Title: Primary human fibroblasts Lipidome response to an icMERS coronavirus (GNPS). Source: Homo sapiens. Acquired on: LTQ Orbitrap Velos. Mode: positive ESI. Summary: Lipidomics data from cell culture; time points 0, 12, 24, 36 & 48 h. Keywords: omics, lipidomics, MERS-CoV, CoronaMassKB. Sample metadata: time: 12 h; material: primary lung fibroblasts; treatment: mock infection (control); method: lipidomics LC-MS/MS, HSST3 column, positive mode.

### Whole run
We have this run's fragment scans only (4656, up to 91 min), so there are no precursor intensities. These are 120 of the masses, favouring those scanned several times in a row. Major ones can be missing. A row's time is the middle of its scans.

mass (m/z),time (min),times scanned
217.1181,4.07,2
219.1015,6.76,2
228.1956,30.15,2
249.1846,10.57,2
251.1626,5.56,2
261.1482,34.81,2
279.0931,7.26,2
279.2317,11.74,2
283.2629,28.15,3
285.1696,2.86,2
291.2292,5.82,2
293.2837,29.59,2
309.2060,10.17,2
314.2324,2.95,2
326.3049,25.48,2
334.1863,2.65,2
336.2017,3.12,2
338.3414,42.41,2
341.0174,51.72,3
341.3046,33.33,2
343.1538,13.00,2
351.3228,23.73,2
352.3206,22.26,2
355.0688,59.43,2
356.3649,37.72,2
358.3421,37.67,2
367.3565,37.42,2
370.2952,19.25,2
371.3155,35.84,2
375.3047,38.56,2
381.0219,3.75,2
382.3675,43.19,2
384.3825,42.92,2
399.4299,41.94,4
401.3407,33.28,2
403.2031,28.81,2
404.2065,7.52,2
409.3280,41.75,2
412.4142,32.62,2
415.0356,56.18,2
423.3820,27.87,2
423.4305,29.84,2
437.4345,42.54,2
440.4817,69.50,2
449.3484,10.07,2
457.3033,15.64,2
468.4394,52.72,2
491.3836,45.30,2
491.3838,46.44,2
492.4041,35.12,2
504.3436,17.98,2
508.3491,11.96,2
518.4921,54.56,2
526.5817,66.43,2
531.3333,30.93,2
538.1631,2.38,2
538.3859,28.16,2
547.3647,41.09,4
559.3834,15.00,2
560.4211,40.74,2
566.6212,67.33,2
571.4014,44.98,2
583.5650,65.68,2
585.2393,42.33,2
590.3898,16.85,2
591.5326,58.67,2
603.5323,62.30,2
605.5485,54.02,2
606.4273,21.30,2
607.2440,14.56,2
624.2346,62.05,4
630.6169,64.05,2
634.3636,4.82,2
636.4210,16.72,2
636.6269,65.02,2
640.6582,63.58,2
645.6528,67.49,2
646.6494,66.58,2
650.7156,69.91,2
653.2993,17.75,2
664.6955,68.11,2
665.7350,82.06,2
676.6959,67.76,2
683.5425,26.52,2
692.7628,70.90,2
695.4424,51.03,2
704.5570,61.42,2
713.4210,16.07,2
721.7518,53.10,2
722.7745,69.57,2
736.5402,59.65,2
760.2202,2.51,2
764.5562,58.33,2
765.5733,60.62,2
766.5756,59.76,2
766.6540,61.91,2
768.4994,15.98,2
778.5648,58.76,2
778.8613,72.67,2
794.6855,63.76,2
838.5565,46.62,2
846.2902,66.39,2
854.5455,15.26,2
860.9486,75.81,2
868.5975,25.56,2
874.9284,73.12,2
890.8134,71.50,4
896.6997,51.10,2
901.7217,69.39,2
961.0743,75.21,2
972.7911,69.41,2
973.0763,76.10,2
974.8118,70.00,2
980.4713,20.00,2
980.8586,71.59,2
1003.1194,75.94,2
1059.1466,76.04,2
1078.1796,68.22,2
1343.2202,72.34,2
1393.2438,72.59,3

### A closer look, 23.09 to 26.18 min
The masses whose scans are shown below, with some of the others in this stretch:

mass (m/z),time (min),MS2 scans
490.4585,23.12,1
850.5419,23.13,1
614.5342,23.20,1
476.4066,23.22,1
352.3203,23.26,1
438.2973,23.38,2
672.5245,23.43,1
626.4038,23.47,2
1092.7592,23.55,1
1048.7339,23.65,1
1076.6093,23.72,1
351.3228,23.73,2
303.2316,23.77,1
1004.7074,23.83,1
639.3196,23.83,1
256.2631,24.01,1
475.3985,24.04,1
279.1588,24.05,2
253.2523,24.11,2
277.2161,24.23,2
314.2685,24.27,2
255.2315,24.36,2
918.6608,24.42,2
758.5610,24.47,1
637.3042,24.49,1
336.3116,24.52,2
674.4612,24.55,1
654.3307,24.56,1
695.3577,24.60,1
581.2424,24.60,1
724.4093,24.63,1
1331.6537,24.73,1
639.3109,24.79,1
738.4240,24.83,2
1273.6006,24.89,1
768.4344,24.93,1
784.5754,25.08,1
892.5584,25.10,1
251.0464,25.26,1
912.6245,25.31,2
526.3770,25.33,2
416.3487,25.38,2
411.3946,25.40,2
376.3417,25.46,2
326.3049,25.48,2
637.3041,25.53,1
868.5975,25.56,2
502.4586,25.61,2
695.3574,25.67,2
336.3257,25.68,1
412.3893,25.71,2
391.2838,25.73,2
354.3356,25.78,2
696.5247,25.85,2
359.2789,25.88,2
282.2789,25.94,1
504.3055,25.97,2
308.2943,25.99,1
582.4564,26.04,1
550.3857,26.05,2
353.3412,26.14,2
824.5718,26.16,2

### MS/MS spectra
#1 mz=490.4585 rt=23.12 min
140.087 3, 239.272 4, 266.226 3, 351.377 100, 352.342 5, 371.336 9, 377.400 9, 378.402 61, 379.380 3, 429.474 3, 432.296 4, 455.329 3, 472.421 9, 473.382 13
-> Tentative composition C28H56N7+. This scan alone may not settle the call.

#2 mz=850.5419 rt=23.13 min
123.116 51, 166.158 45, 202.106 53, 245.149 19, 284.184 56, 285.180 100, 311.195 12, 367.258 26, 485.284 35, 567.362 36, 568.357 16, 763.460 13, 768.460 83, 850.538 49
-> Fragments with one fitting formula: 166.158 C11H20N+, 123.116 C9H15+.

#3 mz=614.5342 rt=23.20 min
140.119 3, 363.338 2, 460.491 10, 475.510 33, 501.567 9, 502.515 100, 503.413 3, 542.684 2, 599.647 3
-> Reads as inorganic or metal-containing ion. This scan alone may not settle the call. Confidence 0.76.

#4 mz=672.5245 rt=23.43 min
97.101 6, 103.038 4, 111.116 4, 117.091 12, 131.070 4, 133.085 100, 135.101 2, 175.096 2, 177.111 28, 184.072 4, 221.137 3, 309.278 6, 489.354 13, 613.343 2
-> [M+NH4]+ of C34H70O11; a weak lead is CCCCCCCCCCCCCCOCCOCCOCCOCCOCCOCCOCCOCCOCCOCCO or something close to it. Confidence 0.52. Likely class: Organooxygen compounds.
Fragment ions: 97.101 C7H13+ | 103.038 C4H7O3+ | 111.116 C8H15+ | 117.091 C6H13O2+ | 133.085 C6H13O3+ | 177.111 C8H17O4+ | 309.278 C20H37O2+
Structure candidates for C34H70O11 [M+NH4]+, most likely first: CCCCCCCCCCCCCCOCCOCCOCCOCCOCCOCCOCCOCCOCCOCCO: 30% | other: 70%

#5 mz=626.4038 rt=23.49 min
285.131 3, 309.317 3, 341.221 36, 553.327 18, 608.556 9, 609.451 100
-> Ion formula C37H56NO7+; adduct and structure open. This scan alone may not settle the call. Much of the strong signal is not assigned to this ion.

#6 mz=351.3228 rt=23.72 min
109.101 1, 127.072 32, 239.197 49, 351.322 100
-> Likely formula C19H38N6 ([M+H]+, ion C19H39N6+). Confidence 0.80.
Fragment ions: 239.197 C11H23N6+ (C8H16 lost) | 351.322 C19H39N6+ precursor
Structure candidates for C19H38N6 [M+H]+, most likely first: CC(C)(C)CC(C)(C)Nc1nc(N)nc(NC(C)(C)CC(C)(C)C)n1 (in silico): 18% | other: 82%

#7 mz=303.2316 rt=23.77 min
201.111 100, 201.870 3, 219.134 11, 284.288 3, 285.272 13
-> Ion formula C20H31O2+; adduct and structure open. This scan alone may not settle the call. Much of the strong signal is not assigned to this ion.

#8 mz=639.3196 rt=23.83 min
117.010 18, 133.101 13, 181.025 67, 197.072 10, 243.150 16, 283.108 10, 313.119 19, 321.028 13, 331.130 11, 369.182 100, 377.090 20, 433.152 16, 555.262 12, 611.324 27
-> Precursor loses CO to 611.324. Fragments with one fitting formula: 133.101 C10H13+.

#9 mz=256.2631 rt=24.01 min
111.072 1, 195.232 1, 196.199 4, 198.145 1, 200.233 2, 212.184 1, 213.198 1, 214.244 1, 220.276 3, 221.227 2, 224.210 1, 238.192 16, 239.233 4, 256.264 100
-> Tentative composition C16H34NO+.

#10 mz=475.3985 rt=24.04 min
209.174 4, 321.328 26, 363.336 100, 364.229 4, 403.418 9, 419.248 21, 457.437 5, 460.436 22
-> Formula candidates: C28H51N4O2+ 0.08.

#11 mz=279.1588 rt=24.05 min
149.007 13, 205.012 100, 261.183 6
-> Ion formula C16H23O4+; adduct and structure open. This scan alone may not settle the call. Much of the strong signal is not assigned to this ion.

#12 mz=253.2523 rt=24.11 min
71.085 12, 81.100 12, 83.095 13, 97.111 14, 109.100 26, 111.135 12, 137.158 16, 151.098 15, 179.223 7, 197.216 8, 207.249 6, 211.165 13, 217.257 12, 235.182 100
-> Tentative composition C17H33O+.

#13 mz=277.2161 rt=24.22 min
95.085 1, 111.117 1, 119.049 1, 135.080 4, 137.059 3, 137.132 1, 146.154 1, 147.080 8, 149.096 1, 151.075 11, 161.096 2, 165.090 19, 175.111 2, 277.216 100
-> Likely formula C18H28O2 ([M+H]+, ion C18H29O2+). Confidence 0.94.
Fragment ions: 95.085 C7H11+ (C11H18O2 lost) | 111.117 C8H15+ (C10H14O2 lost) | 119.049 C8H7O+ (C10H22O lost) | 135.080 C9H11O+ (C9H18O lost) | 137.059 C8H9O2+ (C10H20 lost) | 137.132 C10H17+ (C8H12O2 lost) | 147.080 C10H11O+ (C8H18O lost) | 149.096 C10H13O+ (C8H16O lost) | 151.075 C9H11O2+ (C9H18 lost) | 161.096 C11H13O+ (C7H16O lost) | 165.090 C10H13O2+ (C8H16 lost) | 175.111 C12H15O+ (C6H14O lost) | 277.216 C18H29O2+ precursor

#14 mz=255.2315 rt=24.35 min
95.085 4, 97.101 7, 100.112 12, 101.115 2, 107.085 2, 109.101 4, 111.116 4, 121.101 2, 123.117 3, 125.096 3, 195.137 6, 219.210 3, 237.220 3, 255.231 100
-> Ion formula C16H31O2+; adduct and structure open. Confidence 1.00.
Fragment ions: 95.085 C7H11+ (C9H20O2 lost) | 97.101 C7H13+ (C9H18O2 lost) | 107.085 C8H11+ | 109.101 C8H13+ (C8H18O2 lost) | 111.116 C8H15+ (C8H16O2 lost) | 121.101 C9H13+ | 123.117 C9H15+ (C7H16O2 lost) | 125.096 C8H13O+ (C8H18O lost) | 219.210 C16H27+ (2 H2O lost) | 237.220 C16H29O+ (H2O lost) | 255.231 C16H31O2+ precursor

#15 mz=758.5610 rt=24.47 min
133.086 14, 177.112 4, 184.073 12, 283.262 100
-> Likely formula C38H76O13 ([M+NH4]+, ion C38H80NO13+). Confidence 0.91.
Fragment ions: 133.086 C6H13O3+ | 283.262 C18H35O2+
Structure candidates for C38H76O13 [M+NH4]+, most likely first: CCCCCCCCCCCCCCCC(=O)OCCOCCOCCOCCOCCOCCOCCOCCOCCOCCOCCO: 60% | other: 40%

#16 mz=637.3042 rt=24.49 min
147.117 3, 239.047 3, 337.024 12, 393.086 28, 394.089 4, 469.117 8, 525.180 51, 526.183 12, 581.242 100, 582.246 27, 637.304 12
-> Tentative composition C33H51O8P2+. Confidence 0.58.
Fragment ions: 393.086 C15H23O8P2+ | 469.117 C21H27O8P2+ (C12H24 lost) | 525.180 C25H35O8P2+ (C8H16 lost) | 581.242 C29H43O8P2+ (C4H8 lost) | 637.304 C33H51O8P2+ precursor

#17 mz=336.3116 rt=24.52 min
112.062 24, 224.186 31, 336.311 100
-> [M+H]+ of C19H37N5; best candidate, uncertain: CC(C)(C)CC(C)(C)Nc1ncnc(NC(C)(C)CC(C)(C)C)n1. Confidence 0.51. Likely class: Triazines.
Fragment ions: 224.186 C11H22N5+ (C8H16 lost) | 336.311 C19H38N5+ precursor
Structure candidates for C19H37N5 [M+H]+, most likely first: CC(C)(C)CC(C)(C)Nc1ncnc(NC(C)(C)CC(C)(C)C)n1: 51% | 2-N,4-N-bis(2-ethylhexyl)-1,3,5-triazine-2,4-diamine, CCCCC(CC)CNc1ncnc(NCC(CC)CCCC)n1: 6% | CCC(C)(C)C(C)(C)Nc1ncnc(NC(C)(C)C(C)(C)CC)n1: 3% | other: 40%

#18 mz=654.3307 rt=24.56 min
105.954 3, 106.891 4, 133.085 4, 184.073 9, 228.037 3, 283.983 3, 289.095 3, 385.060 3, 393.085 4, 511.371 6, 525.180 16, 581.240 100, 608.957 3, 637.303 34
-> Tentative composition C33H54NO8P2+. Confidence 0.58.
Fragment ions: 184.073 C5H15NO4P+ | 393.085 C15H23O8P2+ | 525.180 C25H35O8P2+ (C8H19N lost) | 581.240 C29H43O8P2+ (C4H11N lost) | 637.303 C33H51O8P2+ (NH3 lost)
Structure candidates for C33H50O8P2 [M+NH4]+, most likely first: CC(C)(C)c1ccc(OP2(=O)OCC3(CO2)COP(=O)(Oc2ccc(C(C)(C)C)cc2C(C)(C)C)OC3)c(C(C)(C)C)c1: 17% | other: 83%

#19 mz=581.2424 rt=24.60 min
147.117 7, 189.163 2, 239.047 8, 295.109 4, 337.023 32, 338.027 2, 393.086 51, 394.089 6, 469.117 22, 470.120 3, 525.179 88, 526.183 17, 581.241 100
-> Precursor loses C4H8 to 525.179. Fragments with one fitting formula: 147.117 C11H15+.

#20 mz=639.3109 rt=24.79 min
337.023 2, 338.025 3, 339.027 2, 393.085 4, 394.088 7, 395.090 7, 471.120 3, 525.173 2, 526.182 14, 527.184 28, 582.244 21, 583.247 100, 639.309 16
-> Precursor loses C4H8 to 583.247.

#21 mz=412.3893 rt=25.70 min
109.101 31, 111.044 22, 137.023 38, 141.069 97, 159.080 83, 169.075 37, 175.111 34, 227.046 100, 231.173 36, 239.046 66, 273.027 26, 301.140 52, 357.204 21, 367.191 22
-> Fragments with one fitting formula: 141.069 C11H9+, 109.101 C8H13+.

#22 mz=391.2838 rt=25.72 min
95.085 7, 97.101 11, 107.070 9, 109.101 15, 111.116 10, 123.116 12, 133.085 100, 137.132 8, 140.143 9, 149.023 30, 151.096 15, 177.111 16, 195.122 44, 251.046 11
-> Tentative composition C24H39O4+. Confidence 0.53.
Fragment ions: 95.085 C7H11+ | 97.101 C7H13+ | 107.070 C4H11O3+ | 109.101 C8H13+ | 111.116 C8H15+ | 123.116 C9H15+ | 137.132 C10H17+ | 149.023 C8H5O3+ | 151.096 C6H15O4+

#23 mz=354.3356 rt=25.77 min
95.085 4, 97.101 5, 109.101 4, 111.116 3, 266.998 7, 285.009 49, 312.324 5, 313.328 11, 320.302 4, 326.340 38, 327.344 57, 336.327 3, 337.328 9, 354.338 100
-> Tentative composition C22H44NO2+. This scan alone may not settle the call.

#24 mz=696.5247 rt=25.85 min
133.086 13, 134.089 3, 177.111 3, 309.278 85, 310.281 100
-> Ion formula C36H74NO11+; adduct and structure open. Much of the strong signal is not assigned to this ion.

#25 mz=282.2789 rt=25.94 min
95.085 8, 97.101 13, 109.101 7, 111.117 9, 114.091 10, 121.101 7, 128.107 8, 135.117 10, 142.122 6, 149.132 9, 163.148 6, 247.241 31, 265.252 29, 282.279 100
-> C18H35NO, seen as [M+H]+: FA 18:1 amide. The chain is known only by its carbons and double bonds. Compound class: fatty acid amide.
Fragment ions: 95.085 C7H11+ (C11H25NO lost) | 97.101 C7H13+ (C11H23NO lost) | 109.101 C8H13+ (C10H23NO lost) | 111.117 C8H15+ (C10H21NO lost) | 114.091 C6H12NO+ (C12H24 lost) | 121.101 C9H13+ | 128.107 C7H14NO+ (C11H22 lost) | 135.117 C10H15+ | 142.122 C8H16NO+ (C10H20 lost) | 149.132 C11H17+ | 247.241 C18H31+ (H2O + NH3 lost) | 265.252 C18H33O+ (NH3 lost) | 282.279 C18H36NO+ precursor

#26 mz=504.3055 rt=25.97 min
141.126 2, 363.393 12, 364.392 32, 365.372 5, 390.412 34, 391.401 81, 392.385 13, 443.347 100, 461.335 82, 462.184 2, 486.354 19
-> Ion formula C23H48NNaO7P+; adduct and structure open. This scan alone may not settle the call.

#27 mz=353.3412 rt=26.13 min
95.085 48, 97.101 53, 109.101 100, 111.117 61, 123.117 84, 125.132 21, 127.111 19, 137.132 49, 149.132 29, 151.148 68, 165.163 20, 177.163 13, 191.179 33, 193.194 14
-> Likely formula C23H44O2 ([M+H]+, ion C23H45O2+). Confidence 0.93.
Fragment ions: 95.085 C7H11+ | 97.101 C7H13+ | 109.101 C8H13+ | 111.117 C8H15+ | 123.117 C9H15+ | 125.132 C9H17+ | 127.111 C8H15O+ | 137.132 C10H17+ | 149.132 C11H17+ | 151.148 C11H19+ | 165.163 C12H21+ (C11H24O2 lost) | 177.163 C13H21+ | 191.179 C14H23+ | 193.194 C14H25+ (C9H20O2 lost)

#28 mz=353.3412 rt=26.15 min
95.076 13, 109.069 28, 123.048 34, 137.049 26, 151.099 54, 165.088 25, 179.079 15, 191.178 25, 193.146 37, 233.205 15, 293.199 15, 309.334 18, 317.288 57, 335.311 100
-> Ion formula C23H45O2+; adduct and structure open. This scan alone may not settle the call. Much of the strong signal is not assigned to this ion.

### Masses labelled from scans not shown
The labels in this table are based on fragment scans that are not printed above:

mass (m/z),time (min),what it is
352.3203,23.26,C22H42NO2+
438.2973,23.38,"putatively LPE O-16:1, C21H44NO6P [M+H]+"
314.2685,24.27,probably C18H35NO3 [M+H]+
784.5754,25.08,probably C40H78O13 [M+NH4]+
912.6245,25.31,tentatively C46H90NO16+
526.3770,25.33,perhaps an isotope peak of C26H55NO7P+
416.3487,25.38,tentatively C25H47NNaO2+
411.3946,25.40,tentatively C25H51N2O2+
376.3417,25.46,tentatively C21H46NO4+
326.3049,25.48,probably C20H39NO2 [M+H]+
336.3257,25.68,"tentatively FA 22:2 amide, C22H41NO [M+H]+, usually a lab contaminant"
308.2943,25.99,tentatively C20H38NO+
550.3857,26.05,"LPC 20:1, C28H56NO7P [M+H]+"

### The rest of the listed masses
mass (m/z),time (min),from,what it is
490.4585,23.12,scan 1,tentatively C28H56N7+
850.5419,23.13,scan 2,not assigned
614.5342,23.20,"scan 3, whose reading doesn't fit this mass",not assigned
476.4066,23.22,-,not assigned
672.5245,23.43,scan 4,"tentatively CCCCCCCCCCCCCCOCCOCCOCCOCCOCCOCCOCCOCCOCCOCCO or an isomer, C34H70O11 [M+NH4]+, usually a lab contaminant"
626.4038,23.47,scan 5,probably C37H56NO7+ (the spectrum may be mixed)
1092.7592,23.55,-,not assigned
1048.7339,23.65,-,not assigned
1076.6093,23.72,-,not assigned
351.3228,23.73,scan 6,probably C19H38N6 [M+H]+
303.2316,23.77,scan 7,probably C20H31O2+ (the spectrum may be mixed)
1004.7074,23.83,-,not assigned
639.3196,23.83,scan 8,not assigned
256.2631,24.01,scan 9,tentatively C16H34NO+
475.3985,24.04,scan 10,not assigned
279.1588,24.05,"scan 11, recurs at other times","probably C16H23O4+ (the spectrum may be mixed) (perhaps background, or a peak's tail)"
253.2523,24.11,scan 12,tentatively C17H33O+
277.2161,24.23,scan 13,probably C18H28O2 [M+H]+
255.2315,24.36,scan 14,C16H31O2+
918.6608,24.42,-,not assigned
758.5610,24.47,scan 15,probably C38H76O13 [M+NH4]+
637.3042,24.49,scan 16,tentatively C33H51O8P2+
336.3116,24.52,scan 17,"tentatively CC(C)(C)CC(C)(C)Nc1ncnc(NC(C)(C)CC(C)(C)C)n1, C19H37N5 [M+H]+, usually a lab contaminant"
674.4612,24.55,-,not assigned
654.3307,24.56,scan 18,tentatively C33H54NO8P2+
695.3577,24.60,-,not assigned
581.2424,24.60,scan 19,not assigned
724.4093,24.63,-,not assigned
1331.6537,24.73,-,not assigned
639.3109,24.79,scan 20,not assigned
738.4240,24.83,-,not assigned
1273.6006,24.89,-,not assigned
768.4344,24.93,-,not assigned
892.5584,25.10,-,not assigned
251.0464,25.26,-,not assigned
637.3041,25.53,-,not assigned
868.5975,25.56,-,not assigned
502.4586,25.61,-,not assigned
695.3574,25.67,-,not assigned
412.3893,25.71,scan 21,not assigned
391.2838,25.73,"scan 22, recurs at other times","tentatively C24H39O4+ (perhaps background, or a peak's tail)"
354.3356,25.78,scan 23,tentatively C22H44NO2+
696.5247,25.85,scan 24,probably C36H74NO11+ (the spectrum may be mixed)
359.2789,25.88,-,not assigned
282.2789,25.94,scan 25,"putatively FA 18:1 amide, C18H35NO [M+H]+, usually a lab contaminant"
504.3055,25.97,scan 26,probably C23H48NNaO7P+
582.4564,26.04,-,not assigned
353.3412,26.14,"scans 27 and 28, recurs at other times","probably C23H44O2 [M+H]+ (perhaps background, or a peak's tail)"
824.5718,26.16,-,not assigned